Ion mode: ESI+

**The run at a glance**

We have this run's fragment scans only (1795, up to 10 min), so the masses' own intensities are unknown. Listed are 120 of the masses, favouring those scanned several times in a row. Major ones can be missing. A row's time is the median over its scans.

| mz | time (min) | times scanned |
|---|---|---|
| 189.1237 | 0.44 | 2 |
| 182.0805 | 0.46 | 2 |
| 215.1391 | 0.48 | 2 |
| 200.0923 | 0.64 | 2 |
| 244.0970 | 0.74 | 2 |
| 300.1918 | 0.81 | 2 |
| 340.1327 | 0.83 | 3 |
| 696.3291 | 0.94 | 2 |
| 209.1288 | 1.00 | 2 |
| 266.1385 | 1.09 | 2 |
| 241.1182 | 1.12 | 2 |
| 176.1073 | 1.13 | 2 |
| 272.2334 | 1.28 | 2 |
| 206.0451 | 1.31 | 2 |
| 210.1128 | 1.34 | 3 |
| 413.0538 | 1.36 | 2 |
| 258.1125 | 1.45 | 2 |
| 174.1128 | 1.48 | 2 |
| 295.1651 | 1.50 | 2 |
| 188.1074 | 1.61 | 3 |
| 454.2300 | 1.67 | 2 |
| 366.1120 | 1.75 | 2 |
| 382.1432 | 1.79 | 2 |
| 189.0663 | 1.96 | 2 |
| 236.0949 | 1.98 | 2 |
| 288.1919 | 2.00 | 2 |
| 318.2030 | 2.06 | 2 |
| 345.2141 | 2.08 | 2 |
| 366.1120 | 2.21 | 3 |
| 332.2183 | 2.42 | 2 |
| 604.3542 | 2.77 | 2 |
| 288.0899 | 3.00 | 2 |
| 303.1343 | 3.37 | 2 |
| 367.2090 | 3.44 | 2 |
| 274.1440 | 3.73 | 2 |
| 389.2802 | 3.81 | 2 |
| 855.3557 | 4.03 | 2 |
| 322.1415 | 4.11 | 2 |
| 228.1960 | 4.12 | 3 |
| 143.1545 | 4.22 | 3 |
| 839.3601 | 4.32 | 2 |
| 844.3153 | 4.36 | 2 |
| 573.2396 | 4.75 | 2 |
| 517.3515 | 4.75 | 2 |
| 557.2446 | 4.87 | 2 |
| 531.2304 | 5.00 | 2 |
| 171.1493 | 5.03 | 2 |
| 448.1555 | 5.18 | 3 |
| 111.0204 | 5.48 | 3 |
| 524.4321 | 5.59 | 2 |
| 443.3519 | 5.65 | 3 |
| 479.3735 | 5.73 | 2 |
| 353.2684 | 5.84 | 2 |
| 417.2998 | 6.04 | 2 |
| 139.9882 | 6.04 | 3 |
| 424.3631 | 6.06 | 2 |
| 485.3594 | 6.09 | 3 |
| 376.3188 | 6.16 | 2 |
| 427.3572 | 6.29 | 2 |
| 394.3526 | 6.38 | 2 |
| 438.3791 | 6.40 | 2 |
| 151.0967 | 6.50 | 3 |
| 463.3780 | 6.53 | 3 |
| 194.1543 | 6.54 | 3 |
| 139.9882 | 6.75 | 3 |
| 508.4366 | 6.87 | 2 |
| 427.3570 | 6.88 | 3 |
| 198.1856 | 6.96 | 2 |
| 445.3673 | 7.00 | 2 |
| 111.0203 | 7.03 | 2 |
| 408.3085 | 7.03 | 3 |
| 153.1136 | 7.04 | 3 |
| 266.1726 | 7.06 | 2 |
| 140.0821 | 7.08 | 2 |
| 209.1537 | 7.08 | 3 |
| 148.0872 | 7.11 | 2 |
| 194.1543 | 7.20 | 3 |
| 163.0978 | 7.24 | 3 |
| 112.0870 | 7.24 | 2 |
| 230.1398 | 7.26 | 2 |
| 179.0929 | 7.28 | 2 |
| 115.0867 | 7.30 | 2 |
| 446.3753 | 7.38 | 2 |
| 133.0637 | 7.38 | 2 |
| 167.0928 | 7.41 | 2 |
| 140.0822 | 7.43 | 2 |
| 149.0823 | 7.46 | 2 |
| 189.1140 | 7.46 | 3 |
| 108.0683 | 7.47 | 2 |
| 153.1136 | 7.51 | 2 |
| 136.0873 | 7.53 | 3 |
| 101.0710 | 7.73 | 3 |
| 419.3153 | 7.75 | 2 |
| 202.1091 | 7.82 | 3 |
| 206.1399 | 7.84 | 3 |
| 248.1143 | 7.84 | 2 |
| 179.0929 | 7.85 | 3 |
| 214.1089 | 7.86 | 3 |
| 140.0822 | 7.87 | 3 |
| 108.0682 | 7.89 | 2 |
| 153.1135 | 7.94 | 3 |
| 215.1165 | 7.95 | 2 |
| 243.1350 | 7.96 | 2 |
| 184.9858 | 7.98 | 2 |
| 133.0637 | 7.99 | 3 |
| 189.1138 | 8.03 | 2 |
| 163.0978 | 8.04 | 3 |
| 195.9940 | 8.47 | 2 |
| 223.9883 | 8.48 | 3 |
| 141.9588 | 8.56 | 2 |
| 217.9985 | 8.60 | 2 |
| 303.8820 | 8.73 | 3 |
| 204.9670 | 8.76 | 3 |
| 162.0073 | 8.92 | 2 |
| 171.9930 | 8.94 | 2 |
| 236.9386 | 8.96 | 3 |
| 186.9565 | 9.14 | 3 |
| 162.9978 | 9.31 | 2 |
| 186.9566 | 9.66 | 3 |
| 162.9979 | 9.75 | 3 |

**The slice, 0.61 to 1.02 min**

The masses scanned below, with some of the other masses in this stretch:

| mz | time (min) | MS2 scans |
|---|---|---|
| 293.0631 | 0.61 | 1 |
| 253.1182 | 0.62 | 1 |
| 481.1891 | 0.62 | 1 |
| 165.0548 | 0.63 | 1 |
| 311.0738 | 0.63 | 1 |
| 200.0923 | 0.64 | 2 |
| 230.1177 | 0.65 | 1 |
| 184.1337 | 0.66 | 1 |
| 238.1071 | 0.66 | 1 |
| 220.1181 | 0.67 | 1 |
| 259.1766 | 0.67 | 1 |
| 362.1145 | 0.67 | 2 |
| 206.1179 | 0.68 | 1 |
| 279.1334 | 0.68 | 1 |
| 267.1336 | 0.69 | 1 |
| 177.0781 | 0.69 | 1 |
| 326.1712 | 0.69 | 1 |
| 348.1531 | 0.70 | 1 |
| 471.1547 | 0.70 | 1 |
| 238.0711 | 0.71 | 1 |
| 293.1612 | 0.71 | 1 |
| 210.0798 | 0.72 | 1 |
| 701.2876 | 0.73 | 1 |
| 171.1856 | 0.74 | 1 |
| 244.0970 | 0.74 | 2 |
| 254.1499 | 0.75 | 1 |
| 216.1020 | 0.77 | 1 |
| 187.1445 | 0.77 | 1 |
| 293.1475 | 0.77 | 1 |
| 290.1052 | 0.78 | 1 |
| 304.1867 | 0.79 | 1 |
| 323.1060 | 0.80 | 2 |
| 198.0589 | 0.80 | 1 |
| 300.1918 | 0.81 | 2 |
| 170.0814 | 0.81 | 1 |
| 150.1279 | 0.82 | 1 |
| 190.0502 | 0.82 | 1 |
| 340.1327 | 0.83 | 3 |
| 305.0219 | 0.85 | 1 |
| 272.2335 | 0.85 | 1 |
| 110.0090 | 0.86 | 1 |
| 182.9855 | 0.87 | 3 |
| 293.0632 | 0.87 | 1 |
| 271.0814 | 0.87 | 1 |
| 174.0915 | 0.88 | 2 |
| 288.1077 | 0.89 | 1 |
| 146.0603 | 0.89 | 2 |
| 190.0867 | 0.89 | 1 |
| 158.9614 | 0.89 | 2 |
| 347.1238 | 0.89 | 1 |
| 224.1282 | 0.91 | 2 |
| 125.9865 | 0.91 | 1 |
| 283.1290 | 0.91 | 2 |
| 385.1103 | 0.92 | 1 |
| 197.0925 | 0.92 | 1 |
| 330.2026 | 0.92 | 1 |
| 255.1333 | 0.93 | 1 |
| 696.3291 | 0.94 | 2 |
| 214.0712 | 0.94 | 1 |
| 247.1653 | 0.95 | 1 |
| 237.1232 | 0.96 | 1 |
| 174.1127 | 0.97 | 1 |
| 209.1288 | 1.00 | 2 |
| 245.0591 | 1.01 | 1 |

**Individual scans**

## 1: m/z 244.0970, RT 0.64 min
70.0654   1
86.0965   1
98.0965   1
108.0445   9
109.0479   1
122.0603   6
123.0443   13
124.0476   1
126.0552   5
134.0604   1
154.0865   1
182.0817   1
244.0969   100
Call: Ion formula C14H14NO3+; adduct and structure open. (p = 0.99).
Fragment ions: 70.0654 = C4H8N+ | 108.0445 = C6H6NO+ | 122.0603 = C7H8NO+ | 123.0443 = C7H7O2+ | 126.0552 = C6H8NO2+ | 134.0604 = C8H8NO+ | 244.0969 = C14H14NO3+ precursor

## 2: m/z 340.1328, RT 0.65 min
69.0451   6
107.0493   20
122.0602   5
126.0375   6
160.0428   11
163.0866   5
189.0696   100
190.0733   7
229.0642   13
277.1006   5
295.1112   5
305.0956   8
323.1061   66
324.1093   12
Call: [M+H]+ of C15H21N3O4S, probably CC1(C)SC(CNC(=O)C(N)c2ccc(O)cc2)NC1C(=O)O. (p = 0.73). Class: Carboxylic acids and derivatives.
Fragment ions: 69.0451 = C3H5N2+ | 107.0493 = C7H7O+ | 122.0602 = C7H8NO+ | 126.0375 = C6H8NS+ | 160.0428 = C6H10NO2S+ | 163.0866 = C9H11N2O+ | 189.0696 = C7H13N2O2S+ | 229.0642 = C9H13N2O3S+ | 277.1006 = C14H17N2O2S+ (loss of CH5NO2) | 295.1112 = C14H19N2O3S+ (loss of CH3NO) | 305.0956 = C15H17N2O3S+ (loss of H2O + NH3) | 323.1061 = C15H19N2O4S+ (loss of NH3)
Possible structures for C15H21N3O4S [M+H]+ (probability): 0.73 CC1(C)SC(CNC(=O)C(N)c2ccc(O)cc2)NC1C(=O)O | 0.27 something else

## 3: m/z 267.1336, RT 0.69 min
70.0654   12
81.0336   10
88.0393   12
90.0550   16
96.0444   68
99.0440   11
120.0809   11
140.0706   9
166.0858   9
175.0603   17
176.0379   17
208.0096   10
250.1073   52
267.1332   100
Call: Ion C13H19N2O4+, likely [M+H]+ of C13H18N2O4; structure open. (p = 0.72).
Fragment ions: 70.0654 = C4H8N+ | 81.0336 = C5H5O+ | 88.0393 = C3H6NO2+ | 90.0550 = C3H8NO2+ | 96.0444 = C5H6NO+ | 99.0440 = C5H7O2+ | 120.0809 = C8H10N+ | 140.0706 = C7H10NO2+ | 166.0858 = C9H12NO2+ | 250.1073 = C13H16NO4+ (loss of NH3) | 267.1332 = C13H19N2O4+ precursor
Possible structures for C13H18N2O4 [M+H]+ (probability): 0.26 2-(4-aminobutanoylamino)-3-(4-hydroxyphenyl)propanoic acid, NCCCC(=O)NC(Cc1ccc(O)cc1)C(=O)O | 0.07 H-Thr-Phe-OH, CC(O)C(N)C(=O)NC(Cc1ccccc1)C(=O)O | 0.67 something else

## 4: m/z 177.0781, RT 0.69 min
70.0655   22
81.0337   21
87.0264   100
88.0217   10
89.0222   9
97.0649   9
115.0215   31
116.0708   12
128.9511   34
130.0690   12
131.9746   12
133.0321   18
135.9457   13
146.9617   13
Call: By mass alone: 116.0708 C5H10NO2+, 97.0649 C6H9O+, 70.0655 C4H8N+. Often a marker: 70.0655 (proline immonium); isomers are possible.

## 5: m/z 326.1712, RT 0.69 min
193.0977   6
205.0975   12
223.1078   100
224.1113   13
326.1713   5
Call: Tentative formulas, best first: C15H24N3O5+, score 0.86. The first would be C15H23N3O5 as [M+H]+. Under C15H24N3O5+: fragment formulas: 223.1078 C11H15N2O3+, 205.0975 C11H13N2O2+, 193.0977 C10H13N2O2+.

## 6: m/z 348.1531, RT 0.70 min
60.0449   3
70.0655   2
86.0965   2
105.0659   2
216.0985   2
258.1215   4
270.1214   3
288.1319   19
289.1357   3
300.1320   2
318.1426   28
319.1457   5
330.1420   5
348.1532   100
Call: Tentative composition C15H23N3NaO5+. Another ion of the same compound would help confirm this. (p = 0.75).
Fragment ions: 60.0449 = C2H6NO+ | 70.0655 = C4H8N+ | 86.0965 = C5H12N+ | 105.0659 = C3H9N2O2+ | 216.0985 = C8H14N3O4+ | 258.1215 = C12H17N3NaO2+ (loss of C3H6O3) | 270.1214 = C13H17N3NaO2+ (loss of C2H6O3) | 288.1319 = C13H19N3NaO3+ (loss of C2H4O2) | 300.1320 = C14H19N3NaO3+ (loss of CH4O2) | 318.1426 = C14H21N3NaO4+ (loss of CH2O) | 330.1420 = C15H21N3NaO4+ (loss of H2O) | 348.1532 = C15H23N3NaO5+ precursor

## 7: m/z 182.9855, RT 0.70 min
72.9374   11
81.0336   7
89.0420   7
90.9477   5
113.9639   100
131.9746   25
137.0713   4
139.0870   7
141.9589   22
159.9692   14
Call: Likely inorganic or metal-containing ion. (p = 0.80)

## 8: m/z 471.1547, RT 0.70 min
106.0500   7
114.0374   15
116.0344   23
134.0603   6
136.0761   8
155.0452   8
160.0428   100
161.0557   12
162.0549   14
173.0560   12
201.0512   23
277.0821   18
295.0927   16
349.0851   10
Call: By mass alone: 173.0560 C6H9N2O4+, 155.0452 C6H7N2O3+, 136.0761 C8H10NO+, 116.0344 C4H6NO3+, 106.0500 C3H8NO3+. Tentative formulas, best first: C19H27N4O8S+, score 0.27.

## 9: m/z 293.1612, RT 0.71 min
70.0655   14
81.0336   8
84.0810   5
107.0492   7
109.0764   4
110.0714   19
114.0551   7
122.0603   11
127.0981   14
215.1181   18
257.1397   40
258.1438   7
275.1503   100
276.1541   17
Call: Mass differences fit H2O to 275.1503, 2 H2O to 257.1397. Tentative formulas, best first: C14H21N4O3+, score 0.86. The first would be C14H20N4O3 as [M+H]+. Under C14H21N4O3+: fragment formulas: 275.1503 C14H19N4O2+, 257.1397 C14H17N4O+, 215.1181 C13H15N2O+, 127.0981 C5H11N4+, 122.0603 C7H8NO+, 114.0551 C5H8NO2+, 110.0714 C5H8N3+, 109.0764 C6H9N2+, 107.0492 C7H7O+, 84.0810 C5H10N+, 81.0336 C5H5O+, 70.0655 C4H8N+.

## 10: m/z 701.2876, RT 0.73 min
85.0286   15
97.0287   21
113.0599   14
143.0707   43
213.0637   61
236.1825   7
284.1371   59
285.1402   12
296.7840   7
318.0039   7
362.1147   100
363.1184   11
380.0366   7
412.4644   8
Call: By mass alone: 143.0707 C7H11O3+, 113.0599 C6H9O2+, 97.0287 C5H5O2+, 85.0286 C4H5O2+. Tentative formulas, best first: C39H41F3N4O3P+, score 0.43.

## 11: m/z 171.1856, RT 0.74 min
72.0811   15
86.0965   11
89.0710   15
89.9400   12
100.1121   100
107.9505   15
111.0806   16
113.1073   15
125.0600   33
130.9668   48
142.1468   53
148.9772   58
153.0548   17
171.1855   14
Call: Ion C10H23N2+, likely [M+H]+ of C10H22N2; structure open.

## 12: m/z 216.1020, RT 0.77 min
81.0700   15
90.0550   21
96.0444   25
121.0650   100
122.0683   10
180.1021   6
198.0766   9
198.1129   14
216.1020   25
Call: Tentative composition C13H14NO2+. (p = 0.88).
Fragment ions: 81.0700 = C6H9+ | 90.0550 = C3H8NO2+ | 96.0444 = C5H6NO+ | 121.0650 = C8H9O+ (loss of C5H5NO) | 216.1020 = C13H14NO2+ precursor

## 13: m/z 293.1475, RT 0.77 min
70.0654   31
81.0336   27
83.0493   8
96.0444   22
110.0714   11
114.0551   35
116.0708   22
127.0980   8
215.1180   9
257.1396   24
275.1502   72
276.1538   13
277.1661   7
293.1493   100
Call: Tentative composition C13H22N2NaO4+. Another ion of the same compound would help confirm this. (p = 0.70).
Fragment ions: 70.0654 = C4H8N+ | 81.0336 = C5H5O+ | 83.0493 = C5H7O+ | 96.0444 = C5H6NO+ | 114.0551 = C5H8NO2+ | 116.0708 = C5H10NO2+ | 215.1180 = C13H15N2O+ | 293.1493 = C13H22N2NaO4+ precursor

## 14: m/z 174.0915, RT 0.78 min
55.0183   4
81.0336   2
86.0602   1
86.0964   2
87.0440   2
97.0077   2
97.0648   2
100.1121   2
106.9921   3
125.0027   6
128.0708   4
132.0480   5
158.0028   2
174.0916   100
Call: Tentative composition C11H12NO+. A better scan would help confirm this.

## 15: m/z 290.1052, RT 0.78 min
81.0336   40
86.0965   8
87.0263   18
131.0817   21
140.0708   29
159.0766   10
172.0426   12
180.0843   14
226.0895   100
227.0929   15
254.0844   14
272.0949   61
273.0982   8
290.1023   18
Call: Ion C12H20NO5S+, likely [M+H]+ of C12H19NO5S; structure open. (p = 0.87). Class: Carboxylic acids and derivatives.
Fragment ions: 81.0336 = C5H5O+ | 86.0965 = C5H12N+ | 87.0263 = C4H7S+ | 140.0708 = C7H10NO2+ | 172.0426 = C7H10NO2S+ | 180.0843 = C10H14NS+ | 226.0895 = C11H16NO2S+ (loss of CH2O2 + H2O) | 254.0844 = C12H16NO3S+ (loss of 2 H2O) | 272.0949 = C12H18NO4S+ (loss of H2O)

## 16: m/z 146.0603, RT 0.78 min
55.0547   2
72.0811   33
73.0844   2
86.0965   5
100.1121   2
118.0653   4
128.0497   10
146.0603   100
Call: Tentative composition C9H8NO+.

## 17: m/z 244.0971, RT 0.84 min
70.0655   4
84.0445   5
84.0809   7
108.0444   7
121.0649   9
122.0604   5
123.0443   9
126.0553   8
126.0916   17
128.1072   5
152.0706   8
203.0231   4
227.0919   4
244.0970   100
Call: Tentative composition C14H14NO3+.

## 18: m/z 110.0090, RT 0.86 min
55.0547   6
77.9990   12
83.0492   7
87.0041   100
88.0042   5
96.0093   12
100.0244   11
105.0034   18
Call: Reads as magnesium adduct ion (MgC3H4NO2+). (p = 0.94)

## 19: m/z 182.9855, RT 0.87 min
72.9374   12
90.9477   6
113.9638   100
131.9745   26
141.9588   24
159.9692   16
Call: Likely inorganic or metal-containing ion. (p = 0.80)

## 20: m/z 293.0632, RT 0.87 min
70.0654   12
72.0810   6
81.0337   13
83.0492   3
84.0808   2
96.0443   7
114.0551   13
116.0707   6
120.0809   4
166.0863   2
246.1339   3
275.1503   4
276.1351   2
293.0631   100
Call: By mass alone: 116.0707 C5H10NO2+, 114.0551 C5H8NO2+, 96.0443 C5H6NO+, 84.0808 C5H10N+, 83.0492 C5H7O+, 81.0337 C5H5O+, 72.0810 C4H10N+, 70.0654 C4H8N+. Often a marker: 84.0808 (lysine or pipecolate immonium), 70.0654 (proline immonium); isomers are possible.

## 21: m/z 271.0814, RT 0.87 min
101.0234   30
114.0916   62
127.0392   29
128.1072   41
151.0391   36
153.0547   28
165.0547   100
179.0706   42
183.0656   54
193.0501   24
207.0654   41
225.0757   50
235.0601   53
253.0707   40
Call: Ion C12H15O7+, likely [M+H]+ of C12H14O7; structure open. (p = 0.88).
Fragment ions: 101.0234 = C4H5O3+ | 127.0392 = C6H7O3+ | 151.0391 = C8H7O3+ | 153.0547 = C8H9O3+ | 165.0547 = C9H9O3+ | 179.0706 = C10H11O3+ (loss of C2H4O4) | 183.0656 = C9H11O4+ (loss of C3H4O3) | 193.0501 = C10H9O4+ (loss of C2H6O3) | 207.0654 = C11H11O4+ (loss of CH2O2 + H2O) | 225.0757 = C11H13O5+ (loss of CH2O2) | 235.0601 = C12H11O5+ (loss of 2 H2O) | 253.0707 = C12H13O6+ (loss of H2O)

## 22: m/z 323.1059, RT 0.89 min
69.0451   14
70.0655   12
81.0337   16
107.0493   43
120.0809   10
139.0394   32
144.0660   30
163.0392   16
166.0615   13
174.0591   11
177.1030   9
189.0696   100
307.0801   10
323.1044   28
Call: This mass peaks at the same time as that of scan 2, and together they fit one molecule, C15H21N3O4S, as [M+H]+ there and [M+H-NH3]+ here. The ion is then C15H19N2O4S+.
Fragment ions: 69.0451 = C3H5N2+ | 70.0655 = C4H8N+ | 81.0337 = C5H5O+ | 107.0493 = C7H7O+ | 120.0809 = C8H10N+ | 139.0394 = C7H7O3+ | 144.0660 = C6H10NO3+ | 163.0392 = C9H7O3+ | 174.0591 = C7H12NO2S+ | 177.1030 = C10H13N2O+ | 189.0696 = C7H13N2O2S+ | 323.1044 = C15H19N2O4S+ precursor

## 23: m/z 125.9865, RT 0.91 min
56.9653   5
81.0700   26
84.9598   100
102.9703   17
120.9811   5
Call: Reads as calcium adduct ion (CaC3H4NO2+). (p = 0.65)

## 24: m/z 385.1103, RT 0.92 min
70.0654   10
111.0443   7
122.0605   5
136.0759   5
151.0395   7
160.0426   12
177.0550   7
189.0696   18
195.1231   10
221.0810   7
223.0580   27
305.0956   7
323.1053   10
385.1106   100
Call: Mass differences fit C6H10O5 to 223.0580. By mass alone: 136.0759 C8H10NO+, 122.0605 C7H8NO+, 111.0443 C6H7O2+, 70.0654 C4H8N+. Often a marker: 136.0759 (tyrosine immonium), 70.0654 (proline immonium); isomers are possible.

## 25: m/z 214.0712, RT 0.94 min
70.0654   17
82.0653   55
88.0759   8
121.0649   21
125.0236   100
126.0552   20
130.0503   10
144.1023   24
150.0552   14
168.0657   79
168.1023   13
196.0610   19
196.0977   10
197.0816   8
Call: Ion C9H12NO5+, likely [M+H]+ of C9H11NO5; structure open. (p = 0.94).
Fragment ions: 70.0654 = C4H8N+ | 82.0653 = C5H8N+ | 121.0649 = C8H9O+ (loss of CH3NO4) | 125.0236 = C6H5O3+ (loss of C3H7NO2) | 126.0552 = C6H8NO2+ (loss of C3H4O3) | 130.0503 = C5H8NO3+ (loss of C4H4O2) | 150.0552 = C8H8NO2+ (loss of CH2O2 + H2O) | 168.0657 = C8H10NO3+ (loss of CH2O2) | 196.0610 = C9H10NO4+ (loss of H2O)
Possible structures for C9H11NO5 [M+H]+ (probability): 0.11 CC(NC(=O)c1ccc(CO)o1)C(=O)O (in silico) | 0.89 something else

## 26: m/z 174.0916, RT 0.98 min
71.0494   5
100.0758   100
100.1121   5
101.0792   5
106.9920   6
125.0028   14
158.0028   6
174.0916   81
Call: Tentative composition C11H12NO+. Possibly formed in the source.

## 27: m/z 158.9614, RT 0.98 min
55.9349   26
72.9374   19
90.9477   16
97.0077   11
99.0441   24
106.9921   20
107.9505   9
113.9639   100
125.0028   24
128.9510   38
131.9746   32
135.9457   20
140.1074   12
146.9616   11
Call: Likely salt cluster ion. (p = 0.80)

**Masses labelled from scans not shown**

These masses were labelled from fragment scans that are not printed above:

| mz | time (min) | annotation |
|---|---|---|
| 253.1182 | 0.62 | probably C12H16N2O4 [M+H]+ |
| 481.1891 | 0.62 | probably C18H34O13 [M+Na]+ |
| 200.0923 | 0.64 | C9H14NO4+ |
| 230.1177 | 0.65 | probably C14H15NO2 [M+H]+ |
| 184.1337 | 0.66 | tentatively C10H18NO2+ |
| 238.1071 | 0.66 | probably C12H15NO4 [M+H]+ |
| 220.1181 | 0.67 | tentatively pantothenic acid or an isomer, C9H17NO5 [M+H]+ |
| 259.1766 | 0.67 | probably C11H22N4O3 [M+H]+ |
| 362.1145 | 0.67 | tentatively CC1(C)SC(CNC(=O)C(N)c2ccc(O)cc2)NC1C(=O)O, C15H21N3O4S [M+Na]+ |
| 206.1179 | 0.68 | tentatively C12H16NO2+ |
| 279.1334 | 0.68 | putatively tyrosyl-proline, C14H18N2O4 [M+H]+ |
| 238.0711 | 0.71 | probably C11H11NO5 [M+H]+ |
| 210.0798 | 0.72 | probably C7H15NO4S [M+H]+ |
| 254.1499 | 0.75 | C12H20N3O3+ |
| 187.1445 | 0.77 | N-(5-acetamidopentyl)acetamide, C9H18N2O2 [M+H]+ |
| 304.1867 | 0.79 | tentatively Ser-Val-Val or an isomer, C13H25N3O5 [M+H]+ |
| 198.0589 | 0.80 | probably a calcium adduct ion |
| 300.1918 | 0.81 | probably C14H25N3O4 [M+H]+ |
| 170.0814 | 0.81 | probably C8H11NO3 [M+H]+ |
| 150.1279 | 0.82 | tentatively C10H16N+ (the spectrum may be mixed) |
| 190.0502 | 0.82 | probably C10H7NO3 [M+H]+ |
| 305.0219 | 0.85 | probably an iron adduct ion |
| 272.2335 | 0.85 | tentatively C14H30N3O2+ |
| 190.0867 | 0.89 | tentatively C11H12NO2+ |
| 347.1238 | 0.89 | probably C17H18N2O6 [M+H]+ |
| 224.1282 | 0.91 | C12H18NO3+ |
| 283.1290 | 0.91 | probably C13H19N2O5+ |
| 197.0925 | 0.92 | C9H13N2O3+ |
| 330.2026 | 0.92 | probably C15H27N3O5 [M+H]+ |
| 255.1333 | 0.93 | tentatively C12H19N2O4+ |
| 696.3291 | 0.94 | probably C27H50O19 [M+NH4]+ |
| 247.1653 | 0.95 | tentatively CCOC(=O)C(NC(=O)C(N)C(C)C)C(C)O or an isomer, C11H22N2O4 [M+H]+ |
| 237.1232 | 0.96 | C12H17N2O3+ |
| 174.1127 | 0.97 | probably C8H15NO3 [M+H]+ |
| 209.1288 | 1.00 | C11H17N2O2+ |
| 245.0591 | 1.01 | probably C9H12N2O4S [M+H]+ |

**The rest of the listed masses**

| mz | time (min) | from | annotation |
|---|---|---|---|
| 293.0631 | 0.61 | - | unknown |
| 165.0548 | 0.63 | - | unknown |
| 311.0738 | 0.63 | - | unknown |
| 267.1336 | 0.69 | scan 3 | probably C13H18N2O4 [M+H]+ |
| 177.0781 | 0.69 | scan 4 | unknown |
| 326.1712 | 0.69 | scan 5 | unknown |
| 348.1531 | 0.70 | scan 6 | tentatively C15H23N3NaO5+ |
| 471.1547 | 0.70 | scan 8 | unknown |
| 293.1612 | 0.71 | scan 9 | unknown |
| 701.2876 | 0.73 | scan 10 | unknown |
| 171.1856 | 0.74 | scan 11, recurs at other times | probably C10H22N2 [M+H]+ (perhaps background, or a peak's tail) |
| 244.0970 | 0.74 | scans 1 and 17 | C14H14NO3+ |
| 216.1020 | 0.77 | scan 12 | tentatively C13H14NO2+ |
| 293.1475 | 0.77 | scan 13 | tentatively C13H22N2NaO4+ |
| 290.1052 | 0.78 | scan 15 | probably C12H19NO5S [M+H]+ |
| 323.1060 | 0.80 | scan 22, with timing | probably [M+H-NH3]+ of the molecule that gives 340.1327 (likely CC1(C)SC(CNC(=O)C(N)c2ccc(O)cc2)NC1C(=O)O) |
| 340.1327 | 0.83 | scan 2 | likely CC1(C)SC(CNC(=O)C(N)c2ccc(O)cc2)NC1C(=O)O, C15H21N3O4S [M+H]+ |
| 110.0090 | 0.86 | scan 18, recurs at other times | probably a magnesium adduct ion (perhaps background, or a peak's tail) |
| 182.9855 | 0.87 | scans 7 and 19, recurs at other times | probably an inorganic or metal-containing ion (perhaps background, or a peak's tail) |
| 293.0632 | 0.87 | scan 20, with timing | probably [M+Na]+ of the molecule that gives 271.0814 (C12H14O7) |
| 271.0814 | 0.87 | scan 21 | probably C12H14O7 [M+H]+ |
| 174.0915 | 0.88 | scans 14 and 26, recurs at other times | tentatively C11H12NO+ (perhaps background, or a peak's tail) |
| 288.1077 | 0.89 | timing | probably [M+NH4]+ of the molecule that gives 271.0814 (C12H14O7) |
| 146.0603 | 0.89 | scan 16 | tentatively C9H8NO+ |
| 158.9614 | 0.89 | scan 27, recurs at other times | probably a salt cluster ion (perhaps background, or a peak's tail) |
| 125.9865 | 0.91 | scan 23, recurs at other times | probably a calcium adduct ion (perhaps background, or a peak's tail) |
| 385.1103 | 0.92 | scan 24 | unknown |
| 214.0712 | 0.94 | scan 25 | probably C9H11NO5 [M+H]+ |

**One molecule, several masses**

- At 0.83 min, 2 masses probably come from one molecule, likely CC1(C)SC(CNC(=O)C(N)c2ccc(O)cc2)NC1C(=O)O (C15H21N3O4S): 340.1327 [M+H]+ and 323.1060 [M+H-NH3]+.
- At 0.87 min, 3 masses probably come from one molecule, C12H14O7: 271.0814 [M+H]+, 293.0632 [M+Na]+ and 288.1077 [M+NH4]+.